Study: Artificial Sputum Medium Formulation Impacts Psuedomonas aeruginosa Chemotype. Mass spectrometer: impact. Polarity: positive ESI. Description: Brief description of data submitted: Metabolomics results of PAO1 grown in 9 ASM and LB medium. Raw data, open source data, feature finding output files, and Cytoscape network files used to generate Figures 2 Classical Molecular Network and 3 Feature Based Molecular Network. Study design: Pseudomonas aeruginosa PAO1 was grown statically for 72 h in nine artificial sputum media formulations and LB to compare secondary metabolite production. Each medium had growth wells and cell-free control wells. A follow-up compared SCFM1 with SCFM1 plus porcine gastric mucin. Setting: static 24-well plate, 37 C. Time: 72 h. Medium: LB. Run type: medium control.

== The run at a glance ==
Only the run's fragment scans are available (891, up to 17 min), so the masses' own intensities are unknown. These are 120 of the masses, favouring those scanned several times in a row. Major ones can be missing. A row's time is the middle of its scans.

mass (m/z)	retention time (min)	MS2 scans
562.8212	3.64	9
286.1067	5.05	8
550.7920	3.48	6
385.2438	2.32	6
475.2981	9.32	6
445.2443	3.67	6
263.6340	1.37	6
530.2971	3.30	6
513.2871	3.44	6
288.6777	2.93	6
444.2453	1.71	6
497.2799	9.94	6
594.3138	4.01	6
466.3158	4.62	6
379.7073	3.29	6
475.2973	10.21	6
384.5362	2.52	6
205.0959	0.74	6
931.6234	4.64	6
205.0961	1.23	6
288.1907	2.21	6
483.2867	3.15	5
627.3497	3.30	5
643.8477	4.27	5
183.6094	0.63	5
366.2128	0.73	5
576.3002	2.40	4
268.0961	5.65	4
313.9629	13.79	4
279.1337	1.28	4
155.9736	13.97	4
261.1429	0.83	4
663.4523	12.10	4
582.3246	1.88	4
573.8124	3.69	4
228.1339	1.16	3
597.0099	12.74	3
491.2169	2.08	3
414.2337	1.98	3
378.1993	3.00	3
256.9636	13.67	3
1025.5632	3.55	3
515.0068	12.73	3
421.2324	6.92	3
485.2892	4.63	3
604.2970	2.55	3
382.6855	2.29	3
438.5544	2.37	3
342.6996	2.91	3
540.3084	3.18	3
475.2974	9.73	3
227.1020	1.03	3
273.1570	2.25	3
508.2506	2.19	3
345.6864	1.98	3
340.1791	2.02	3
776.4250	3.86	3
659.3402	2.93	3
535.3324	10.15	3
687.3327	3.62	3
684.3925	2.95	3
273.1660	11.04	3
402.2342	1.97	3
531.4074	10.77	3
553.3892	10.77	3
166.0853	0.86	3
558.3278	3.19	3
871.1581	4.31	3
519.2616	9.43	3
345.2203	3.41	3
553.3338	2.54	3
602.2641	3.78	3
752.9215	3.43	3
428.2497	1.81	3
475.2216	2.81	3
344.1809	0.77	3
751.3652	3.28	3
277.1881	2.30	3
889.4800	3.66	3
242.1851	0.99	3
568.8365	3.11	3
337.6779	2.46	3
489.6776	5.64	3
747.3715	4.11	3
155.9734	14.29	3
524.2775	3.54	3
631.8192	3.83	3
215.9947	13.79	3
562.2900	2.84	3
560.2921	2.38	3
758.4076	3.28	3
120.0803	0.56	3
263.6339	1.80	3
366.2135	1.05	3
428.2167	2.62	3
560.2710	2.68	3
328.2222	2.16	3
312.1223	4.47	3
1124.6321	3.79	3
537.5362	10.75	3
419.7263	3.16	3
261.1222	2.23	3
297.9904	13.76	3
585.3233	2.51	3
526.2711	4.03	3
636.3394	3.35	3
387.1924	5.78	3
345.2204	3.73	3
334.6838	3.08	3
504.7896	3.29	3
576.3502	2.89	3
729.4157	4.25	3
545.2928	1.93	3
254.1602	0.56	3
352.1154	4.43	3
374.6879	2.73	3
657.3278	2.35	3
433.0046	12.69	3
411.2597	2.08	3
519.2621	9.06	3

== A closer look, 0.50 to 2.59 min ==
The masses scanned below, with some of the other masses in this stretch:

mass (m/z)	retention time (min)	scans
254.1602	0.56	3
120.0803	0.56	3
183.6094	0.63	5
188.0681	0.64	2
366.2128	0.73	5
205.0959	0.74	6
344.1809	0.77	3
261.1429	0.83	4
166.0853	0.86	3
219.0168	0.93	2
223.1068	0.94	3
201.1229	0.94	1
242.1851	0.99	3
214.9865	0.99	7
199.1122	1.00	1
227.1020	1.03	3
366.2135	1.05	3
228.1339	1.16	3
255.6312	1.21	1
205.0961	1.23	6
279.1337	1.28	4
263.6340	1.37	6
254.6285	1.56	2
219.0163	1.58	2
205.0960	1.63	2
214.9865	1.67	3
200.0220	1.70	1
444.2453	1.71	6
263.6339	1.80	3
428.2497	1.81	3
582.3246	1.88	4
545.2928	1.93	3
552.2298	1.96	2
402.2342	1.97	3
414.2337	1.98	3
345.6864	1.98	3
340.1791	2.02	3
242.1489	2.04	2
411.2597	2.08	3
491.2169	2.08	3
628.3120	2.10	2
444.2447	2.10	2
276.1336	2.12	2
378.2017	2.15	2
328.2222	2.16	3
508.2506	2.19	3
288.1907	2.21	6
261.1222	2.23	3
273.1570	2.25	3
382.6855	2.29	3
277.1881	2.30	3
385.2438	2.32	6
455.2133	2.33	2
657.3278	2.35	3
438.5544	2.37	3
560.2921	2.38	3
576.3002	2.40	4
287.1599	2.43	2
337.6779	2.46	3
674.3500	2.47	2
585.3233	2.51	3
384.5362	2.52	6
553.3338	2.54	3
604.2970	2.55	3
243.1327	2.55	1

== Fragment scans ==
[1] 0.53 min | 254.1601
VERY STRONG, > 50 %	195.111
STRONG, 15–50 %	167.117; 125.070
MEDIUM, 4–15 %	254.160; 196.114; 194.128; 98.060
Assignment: [M+H]+ of C11H19N5O2; a weak lead is Verpacamide A, NC(N)=NCCCC1NC(=O)C2CCCN2C1=O or something close to it. (p = 0.59). Class: Carboxylic acids and derivatives.
Fragment ions: 98.060 C5H8NO+ | 125.070 C6H9N2O+ | 167.117 C9H15N2O+ (C2H5N3O lost) | 194.128 C10H16N3O+ (CH4N2O lost) | 195.111 C10H15N2O2+ (CH5N3 lost) | 254.160 precursor

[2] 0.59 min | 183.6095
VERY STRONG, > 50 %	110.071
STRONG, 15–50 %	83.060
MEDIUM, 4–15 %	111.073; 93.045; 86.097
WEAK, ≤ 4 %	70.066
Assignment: Not annotated.

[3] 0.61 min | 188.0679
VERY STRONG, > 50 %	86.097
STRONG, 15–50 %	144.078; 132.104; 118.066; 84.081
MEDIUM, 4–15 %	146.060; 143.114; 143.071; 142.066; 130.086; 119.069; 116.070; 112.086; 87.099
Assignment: Ion formula probably C9H11NNaO2+. A better scan would help confirm this. Some main peaks are unassigned, so the spectrum may be mixed.

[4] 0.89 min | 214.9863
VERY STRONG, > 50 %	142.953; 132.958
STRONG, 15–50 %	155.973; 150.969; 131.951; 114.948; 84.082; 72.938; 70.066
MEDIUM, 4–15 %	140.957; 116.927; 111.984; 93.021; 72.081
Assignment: Reads as inorganic or metal-containing ion. (p = 0.80)

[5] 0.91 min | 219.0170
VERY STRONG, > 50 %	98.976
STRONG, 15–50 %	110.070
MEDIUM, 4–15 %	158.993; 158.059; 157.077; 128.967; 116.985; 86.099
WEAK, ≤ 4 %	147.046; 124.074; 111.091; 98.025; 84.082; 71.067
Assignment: Reads as inorganic or metal-containing ion. A better scan would help confirm this. (p = 0.77)

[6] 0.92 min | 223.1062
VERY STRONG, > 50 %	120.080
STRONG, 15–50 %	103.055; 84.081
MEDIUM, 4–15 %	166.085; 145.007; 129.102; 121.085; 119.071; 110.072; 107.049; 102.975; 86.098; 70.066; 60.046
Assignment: [M+H]+ of C11H14N2O3; probably Glycyl-phenylalanine, NCC(=O)NC(Cc1ccccc1)C(=O)O or a near isomer. (p = 0.78). Class: Carboxylic acids and derivatives.
Fragment ions: 70.066 C4H8N+ | 84.081 C5H10N+ | 103.055 C8H7+ | 107.049 C7H7O+ | 119.071 C5H11O3+ | 120.080 C8H10N+ | 166.085 C9H12NO2+ (C2H3NO lost)

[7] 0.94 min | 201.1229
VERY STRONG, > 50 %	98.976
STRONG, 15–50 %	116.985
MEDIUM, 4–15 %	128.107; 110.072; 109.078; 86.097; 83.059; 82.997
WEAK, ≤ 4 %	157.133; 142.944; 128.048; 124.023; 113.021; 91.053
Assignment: Ion formula probably C9H17N2O3+. The call may need more than this one scan. Some main peaks are unassigned, so the spectrum may be mixed.

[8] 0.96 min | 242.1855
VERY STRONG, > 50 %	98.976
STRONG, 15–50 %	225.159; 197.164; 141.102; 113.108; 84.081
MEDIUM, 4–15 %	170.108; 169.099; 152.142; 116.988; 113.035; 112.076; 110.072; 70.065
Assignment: Ion formula probably C12H24N3O2+. (p = 0.55).
Fragment ions: 70.065 C4H8N+ | 84.081 C5H10N+ | 110.072 C5H8N3+ | 112.076 C6H10NO+ | 113.035 C4H5N2O2+ | 113.108 C6H13N2+ | 141.102 C7H13N2O+ | 152.142 C10H18N+ (C2H6N2O2 lost) | 197.164 C11H21N2O+ (CH3NO lost) | 225.159 C12H21N2O2+ (NH3 lost)

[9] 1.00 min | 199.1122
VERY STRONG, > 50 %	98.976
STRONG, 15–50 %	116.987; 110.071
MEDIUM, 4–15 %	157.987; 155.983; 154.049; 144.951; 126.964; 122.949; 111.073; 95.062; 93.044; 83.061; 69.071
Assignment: By mass alone: 69.071 C5H9+.

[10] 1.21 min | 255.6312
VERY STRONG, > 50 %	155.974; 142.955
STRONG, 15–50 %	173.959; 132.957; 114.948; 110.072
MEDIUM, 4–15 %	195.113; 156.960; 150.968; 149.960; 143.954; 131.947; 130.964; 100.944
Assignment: Reads as inorganic or metal-containing ion. (p = 0.80)

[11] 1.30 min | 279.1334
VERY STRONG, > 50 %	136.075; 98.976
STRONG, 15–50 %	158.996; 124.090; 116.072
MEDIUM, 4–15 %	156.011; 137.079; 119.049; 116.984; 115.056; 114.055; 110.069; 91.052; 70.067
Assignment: The ion is C14H19N2O4+. Some main peaks are unassigned, so the spectrum may be mixed.

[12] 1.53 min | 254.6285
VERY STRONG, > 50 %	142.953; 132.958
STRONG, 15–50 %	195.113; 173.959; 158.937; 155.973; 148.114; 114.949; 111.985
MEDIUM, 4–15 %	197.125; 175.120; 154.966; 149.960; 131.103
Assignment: Reads as inorganic or metal-containing ion. (p = 0.80)

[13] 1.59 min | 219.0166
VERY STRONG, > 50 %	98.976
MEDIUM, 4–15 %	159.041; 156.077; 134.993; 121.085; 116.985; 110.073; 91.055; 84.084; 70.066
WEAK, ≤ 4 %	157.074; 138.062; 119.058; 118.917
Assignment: Reads as inorganic or metal-containing ion. A better scan would help confirm this. (p = 0.75)

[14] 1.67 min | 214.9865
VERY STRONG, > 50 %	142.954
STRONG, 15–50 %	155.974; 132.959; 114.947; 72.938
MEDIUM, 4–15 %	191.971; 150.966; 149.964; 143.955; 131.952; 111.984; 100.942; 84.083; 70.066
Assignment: Reads as inorganic or metal-containing ion. (p = 0.80)

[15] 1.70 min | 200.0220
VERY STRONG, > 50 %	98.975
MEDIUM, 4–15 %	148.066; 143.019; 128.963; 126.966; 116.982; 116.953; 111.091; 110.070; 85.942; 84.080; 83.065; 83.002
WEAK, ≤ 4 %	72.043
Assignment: Reads as inorganic or metal-containing ion. (p = 0.80)

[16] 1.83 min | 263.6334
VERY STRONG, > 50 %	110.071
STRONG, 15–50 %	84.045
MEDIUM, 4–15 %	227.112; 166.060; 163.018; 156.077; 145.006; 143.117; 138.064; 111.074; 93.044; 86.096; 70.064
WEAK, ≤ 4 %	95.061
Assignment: Unassigned.

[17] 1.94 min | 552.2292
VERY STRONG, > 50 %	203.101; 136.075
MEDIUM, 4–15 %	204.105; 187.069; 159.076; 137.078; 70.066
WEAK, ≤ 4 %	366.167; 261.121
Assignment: [M+H]+ of C24H33N5O10; a weak lead is CC(NC(=O)C(N)CC(=O)O)C(=O)NC(Cc1ccc(O)cc1)C(=O)N1CCCC1C(=O)NC(CO)C(=O)O or something close to it. (p = 0.51).
Fragment ions: 70.066 C4H8N+ | 136.075 C8H10NO+ | 159.076 C6H11N2O3+ | 203.101 C8H15N2O4+
Structure candidates for C24H33N5O10 [M+H]+, most likely first: CC(NC(=O)C(N)CC(=O)O)C(=O)NC(Cc1ccc(O)cc1)C(=O)N1CCCC1C(=O)NC(CO)C(=O)O: 0.24 | NCC(=O)NC(CCC(=O)O)C(=O)NC(Cc1ccc(O)cc1)C(=O)N1CCCC1C(=O)NC(CO)C(=O)O (in silico): 0.03 | something else: 0.73

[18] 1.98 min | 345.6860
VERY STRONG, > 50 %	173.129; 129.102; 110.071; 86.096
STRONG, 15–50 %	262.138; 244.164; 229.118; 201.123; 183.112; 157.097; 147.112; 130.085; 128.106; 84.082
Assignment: By mass alone: 86.096 C5H12N+, 84.082 C5H10N+.

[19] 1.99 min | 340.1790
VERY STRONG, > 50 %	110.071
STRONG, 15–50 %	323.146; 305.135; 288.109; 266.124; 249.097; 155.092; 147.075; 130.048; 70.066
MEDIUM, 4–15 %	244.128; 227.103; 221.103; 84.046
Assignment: Reads as metal adduct ion. (p = 0.62)

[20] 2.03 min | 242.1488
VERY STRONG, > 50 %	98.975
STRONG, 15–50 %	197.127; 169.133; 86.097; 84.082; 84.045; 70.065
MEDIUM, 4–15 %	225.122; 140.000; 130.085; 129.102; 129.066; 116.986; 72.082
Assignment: Likely formula C11H19N3O3 ([M+H]+, ion C11H20N3O3+). (p = 0.77).
Fragment ions: 70.065 C4H8N+ | 72.082 C4H10N+ | 84.045 C4H6NO+ | 84.082 C5H10N+ | 86.097 C5H12N+ | 129.066 C5H9N2O2+ | 129.102 C6H13N2O+ | 130.085 C6H12NO2+ | 169.133 C9H17N2O+ (C2H3NO2 lost) | 197.127 C10H17N2O2+ (CH3NO lost) | 225.122 C11H17N2O3+ (NH3 lost)
Structure candidates for C11H19N3O3 [M+H]+, most likely first: CC(C)CC1NC(=O)C(CCC(N)=O)NC1=O: 0.51 | 3-(5-butan-2-yl-3,6-dioxopiperazin-2-yl)propanamide, CCC(C)C1NC(=O)C(CCC(N)=O)NC1=O (in silico): 0.03 | something else: 0.46

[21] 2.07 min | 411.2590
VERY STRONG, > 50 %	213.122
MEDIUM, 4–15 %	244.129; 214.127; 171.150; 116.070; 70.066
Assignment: [M+H]+ of C20H34N4O5; probably CC(C)C(N)C(=O)NC(C(=O)N1CCCC1C(=O)N1CCCC1C(=O)O)C(C)C or a near isomer. (p = 0.76).
Fragment ions: 116.070 C5H10NO2+ | 171.150 C9H19N2O+ | 213.122 C10H17N2O3+ | 244.129 C10H18N3O4+

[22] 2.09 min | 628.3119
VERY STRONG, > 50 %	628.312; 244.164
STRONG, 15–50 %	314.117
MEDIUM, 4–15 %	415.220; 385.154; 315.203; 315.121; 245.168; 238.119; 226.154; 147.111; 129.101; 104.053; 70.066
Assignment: Likely formula C27H45N7O8S ([M+H]+, ion C27H46N7O8S+). (p = 0.87).
Fragment ions: 70.066 C4H8N+ | 104.053 C4H10NS+ | 226.154 C11H20N3O2+ | 238.119 C11H16N3O3+ | 244.164 C11H22N3O3+ | 385.154 C16H25N4O5S+ | 628.312 precursor
Structure candidates for C27H45N7O8S [M+H]+, most likely first: CSCCC(NC(=O)C(C)NC(=O)C1CCC(=O)N1)C(=O)NC(C)C(=O)N1CCCC1C(=O)NC(CCCCN)C(=O)O (in silico): 0.19 | something else: 0.81

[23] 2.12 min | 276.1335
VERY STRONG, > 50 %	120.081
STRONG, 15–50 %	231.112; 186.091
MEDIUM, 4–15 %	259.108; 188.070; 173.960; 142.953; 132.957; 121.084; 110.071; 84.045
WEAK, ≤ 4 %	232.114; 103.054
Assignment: [M+H]+ of C14H17N3O3; a weak lead is Cyclo(S-Phe-S-Gln), NC(=O)CCC1NC(=O)C(Cc2ccccc2)NC1=O or something close to it. (p = 0.63). Class: Carboxylic acids and derivatives.
Fragment ions: 84.045 C4H6NO+ | 110.071 C5H8N3+ | 120.081 C8H10N+ | 186.091 C12H12NO+ (C2H6N2O2 lost) | 188.070 C11H10NO2+ (C3H8N2O lost) | 231.112 C13H15N2O2+ (CH3NO lost) | 259.108 C14H15N2O3+ (NH3 lost)

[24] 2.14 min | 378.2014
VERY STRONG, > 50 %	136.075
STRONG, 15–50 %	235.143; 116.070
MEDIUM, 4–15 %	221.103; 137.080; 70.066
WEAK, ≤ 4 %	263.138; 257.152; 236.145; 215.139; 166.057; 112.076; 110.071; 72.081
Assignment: [M+H]+ of C19H27N3O5; probably Tyr-Val-Pro, CC(C)C(NC(=O)C(N)Cc1ccc(O)cc1)C(=O)N1CCCC1C(=O)O or a near isomer. (p = 0.76). Class: Carboxylic acids and derivatives.
Fragment ions: 70.066 C4H8N+ | 116.070 C5H10NO2+ | 136.075 C8H10NO+ | 235.143 C13H19N2O2+

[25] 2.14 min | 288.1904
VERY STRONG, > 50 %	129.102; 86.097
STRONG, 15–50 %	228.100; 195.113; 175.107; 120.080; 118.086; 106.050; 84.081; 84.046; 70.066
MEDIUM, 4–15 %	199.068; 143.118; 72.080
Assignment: Likely formula C13H25N3O4 ([M+H]+, ion C13H26N3O4+). (p = 0.92). Class: Polypeptides. A better scan would help confirm this.
Fragment ions: 70.066 C4H8N+ | 72.080 C4H10N+ | 84.081 C5H10N+ | 86.097 C5H12N+ | 106.050 C3H8NO3+ | 118.086 C5H12NO2+ | 120.080 C8H10N+ | 129.102 C6H13N2O+ | 143.118 C7H15N2O+ | 175.107 C7H15N2O3+ | 195.113 C10H15N2O2+
Structure candidates for C13H25N3O4 [M+H]+, most likely first: Leu-Gly-Val, CC(C)CC(N)C(=O)NCC(=O)NC(C(=O)O)C(C)C: 0.25 | Ile-Gly-Val, CCC(C)C(N)C(=O)NCC(=O)NC(C(=O)O)C(C)C: 0.15 | something else: 0.60

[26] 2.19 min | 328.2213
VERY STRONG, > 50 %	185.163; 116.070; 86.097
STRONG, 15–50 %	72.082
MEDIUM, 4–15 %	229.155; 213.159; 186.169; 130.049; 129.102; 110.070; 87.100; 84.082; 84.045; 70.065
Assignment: Likely formula C16H29N3O4 ([M+H]+, ion C16H30N3O4+). (p = 0.97). Class: Carboxylic acids and derivatives.
Fragment ions: 70.065 C4H8N+ | 72.082 C4H10N+ | 84.045 C4H6NO+ | 84.082 C5H10N+ | 86.097 C5H12N+ | 110.070 C5H8N3+ | 116.070 C5H10NO2+ | 129.102 C6H13N2O+ | 130.049 C5H8NO3+ | 185.163 C10H21N2O+ | 213.159 C11H21N2O2+ | 229.155 C11H21N2O3+ (C5H9NO lost)
Structure candidates for C16H29N3O4 [M+H]+, most likely first: Ile-Val-Pro, CCC(C)C(N)C(=O)NC(C(=O)N1CCCC1C(=O)O)C(C)C: 0.10 | Val-Ile-Pro, CCC(C)C(NC(=O)C(N)C(C)C)C(=O)N1CCCC1C(=O)O: 0.08 | Leu-Val-Pro, CC(C)CC(N)C(=O)NC(C(=O)N1CCCC1C(=O)O)C(C)C: 0.06 | Val-Leu-Pro, CC(C)CC(NC(=O)C(N)C(C)C)C(=O)N1CCCC1C(=O)O: 0.04 | something else: 0.72

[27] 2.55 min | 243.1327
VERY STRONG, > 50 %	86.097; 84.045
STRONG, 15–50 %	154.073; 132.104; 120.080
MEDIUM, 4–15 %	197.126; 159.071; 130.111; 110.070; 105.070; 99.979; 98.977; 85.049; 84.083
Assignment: Likely formula C11H18N2O4 ([M+H]+, ion C11H19N2O4+). (p = 0.83). Class: Carboxylic acids and derivatives.
Fragment ions: 84.045 C4H6NO+ | 86.097 C5H12N+ | 105.070 C8H9+ | 120.080 C8H10N+ | 197.126 C10H17N2O2+ (CH2O2 lost)
Structure candidates for C11H18N2O4 [M+H]+, most likely first: Pyroglutamylleucine, CC(C)CC(NC(=O)C1CCC(=O)N1)C(=O)O: 0.14 | something else: 0.86

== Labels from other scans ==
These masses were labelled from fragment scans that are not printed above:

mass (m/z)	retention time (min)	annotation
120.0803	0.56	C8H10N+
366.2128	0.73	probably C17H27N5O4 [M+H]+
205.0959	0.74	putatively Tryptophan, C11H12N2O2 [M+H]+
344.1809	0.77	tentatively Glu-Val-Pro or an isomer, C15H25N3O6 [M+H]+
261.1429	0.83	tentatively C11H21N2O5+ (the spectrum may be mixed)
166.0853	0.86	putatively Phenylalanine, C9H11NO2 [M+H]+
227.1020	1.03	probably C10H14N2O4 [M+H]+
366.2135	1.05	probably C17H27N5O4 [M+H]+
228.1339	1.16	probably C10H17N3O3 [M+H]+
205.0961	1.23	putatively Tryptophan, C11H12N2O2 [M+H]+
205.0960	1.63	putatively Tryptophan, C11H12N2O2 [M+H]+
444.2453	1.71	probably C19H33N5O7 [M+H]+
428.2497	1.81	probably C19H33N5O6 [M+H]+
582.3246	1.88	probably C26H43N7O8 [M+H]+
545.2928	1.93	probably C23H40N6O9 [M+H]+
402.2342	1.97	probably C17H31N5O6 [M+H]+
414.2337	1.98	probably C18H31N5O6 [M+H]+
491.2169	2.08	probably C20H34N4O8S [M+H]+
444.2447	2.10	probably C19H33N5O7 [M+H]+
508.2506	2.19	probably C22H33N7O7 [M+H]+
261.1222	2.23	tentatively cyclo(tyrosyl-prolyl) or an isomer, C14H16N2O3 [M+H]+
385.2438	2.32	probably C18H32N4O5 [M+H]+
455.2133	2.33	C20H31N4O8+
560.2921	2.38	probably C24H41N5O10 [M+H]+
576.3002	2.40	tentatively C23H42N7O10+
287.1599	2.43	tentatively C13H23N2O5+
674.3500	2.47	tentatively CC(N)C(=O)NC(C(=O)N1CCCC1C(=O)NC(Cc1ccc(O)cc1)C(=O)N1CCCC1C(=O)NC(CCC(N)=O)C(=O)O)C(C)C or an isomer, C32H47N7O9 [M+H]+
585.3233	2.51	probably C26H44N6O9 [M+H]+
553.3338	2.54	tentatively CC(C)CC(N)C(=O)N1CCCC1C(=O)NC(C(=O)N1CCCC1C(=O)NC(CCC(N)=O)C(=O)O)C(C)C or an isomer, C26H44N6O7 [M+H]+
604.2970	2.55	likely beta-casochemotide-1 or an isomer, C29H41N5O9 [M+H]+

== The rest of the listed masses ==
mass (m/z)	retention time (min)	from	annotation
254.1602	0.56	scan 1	tentatively Verpacamide A or an isomer, C11H19N5O2 [M+H]+
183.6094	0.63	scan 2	no label
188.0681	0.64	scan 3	tentatively C9H11NNaO2+ (the spectrum may be mixed)
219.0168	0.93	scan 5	probably an inorganic or metal-containing ion
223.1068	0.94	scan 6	likely Glycyl-phenylalanine or an isomer, C11H14N2O3 [M+H]+
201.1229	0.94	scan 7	tentatively C9H17N2O3+ (the spectrum may be mixed)
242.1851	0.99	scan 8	tentatively C12H24N3O2+
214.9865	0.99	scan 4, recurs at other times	probably an inorganic or metal-containing ion (perhaps background, or a peak's tail)
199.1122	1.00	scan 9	no label
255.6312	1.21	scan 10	probably an inorganic or metal-containing ion
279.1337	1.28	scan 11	probably C14H19N2O4+ (the spectrum may be mixed)
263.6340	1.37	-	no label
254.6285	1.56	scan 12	probably an inorganic or metal-containing ion
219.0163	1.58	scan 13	probably an inorganic or metal-containing ion
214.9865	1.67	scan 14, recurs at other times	probably an inorganic or metal-containing ion (perhaps background, or a peak's tail)
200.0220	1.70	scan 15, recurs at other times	probably an inorganic or metal-containing ion (perhaps background, or a peak's tail)
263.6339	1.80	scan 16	no label
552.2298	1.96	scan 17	tentatively CC(NC(=O)C(N)CC(=O)O)C(=O)NC(Cc1ccc(O)cc1)C(=O)N1CCCC1C(=O)NC(CO)C(=O)O or an isomer, C24H33N5O10 [M+H]+
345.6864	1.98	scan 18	no label
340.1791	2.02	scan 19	probably a metal adduct ion
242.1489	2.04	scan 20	probably C11H19N3O3 [M+H]+
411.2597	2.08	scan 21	likely CC(C)C(N)C(=O)NC(C(=O)N1CCCC1C(=O)N1CCCC1C(=O)O)C(C)C or an isomer, C20H34N4O5 [M+H]+
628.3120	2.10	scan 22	probably C27H45N7O8S [M+H]+
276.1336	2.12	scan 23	tentatively Cyclo(S-Phe-S-Gln) or an isomer, C14H17N3O3 [M+H]+
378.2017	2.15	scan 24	likely Tyr-Val-Pro or an isomer, C19H27N3O5 [M+H]+
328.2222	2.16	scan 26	probably C16H29N3O4 [M+H]+
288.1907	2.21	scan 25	probably C13H25N3O4 [M+H]+
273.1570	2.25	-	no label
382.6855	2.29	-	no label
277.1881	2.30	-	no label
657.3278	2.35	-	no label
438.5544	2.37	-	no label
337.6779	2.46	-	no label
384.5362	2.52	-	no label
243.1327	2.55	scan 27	probably C11H18N2O4 [M+H]+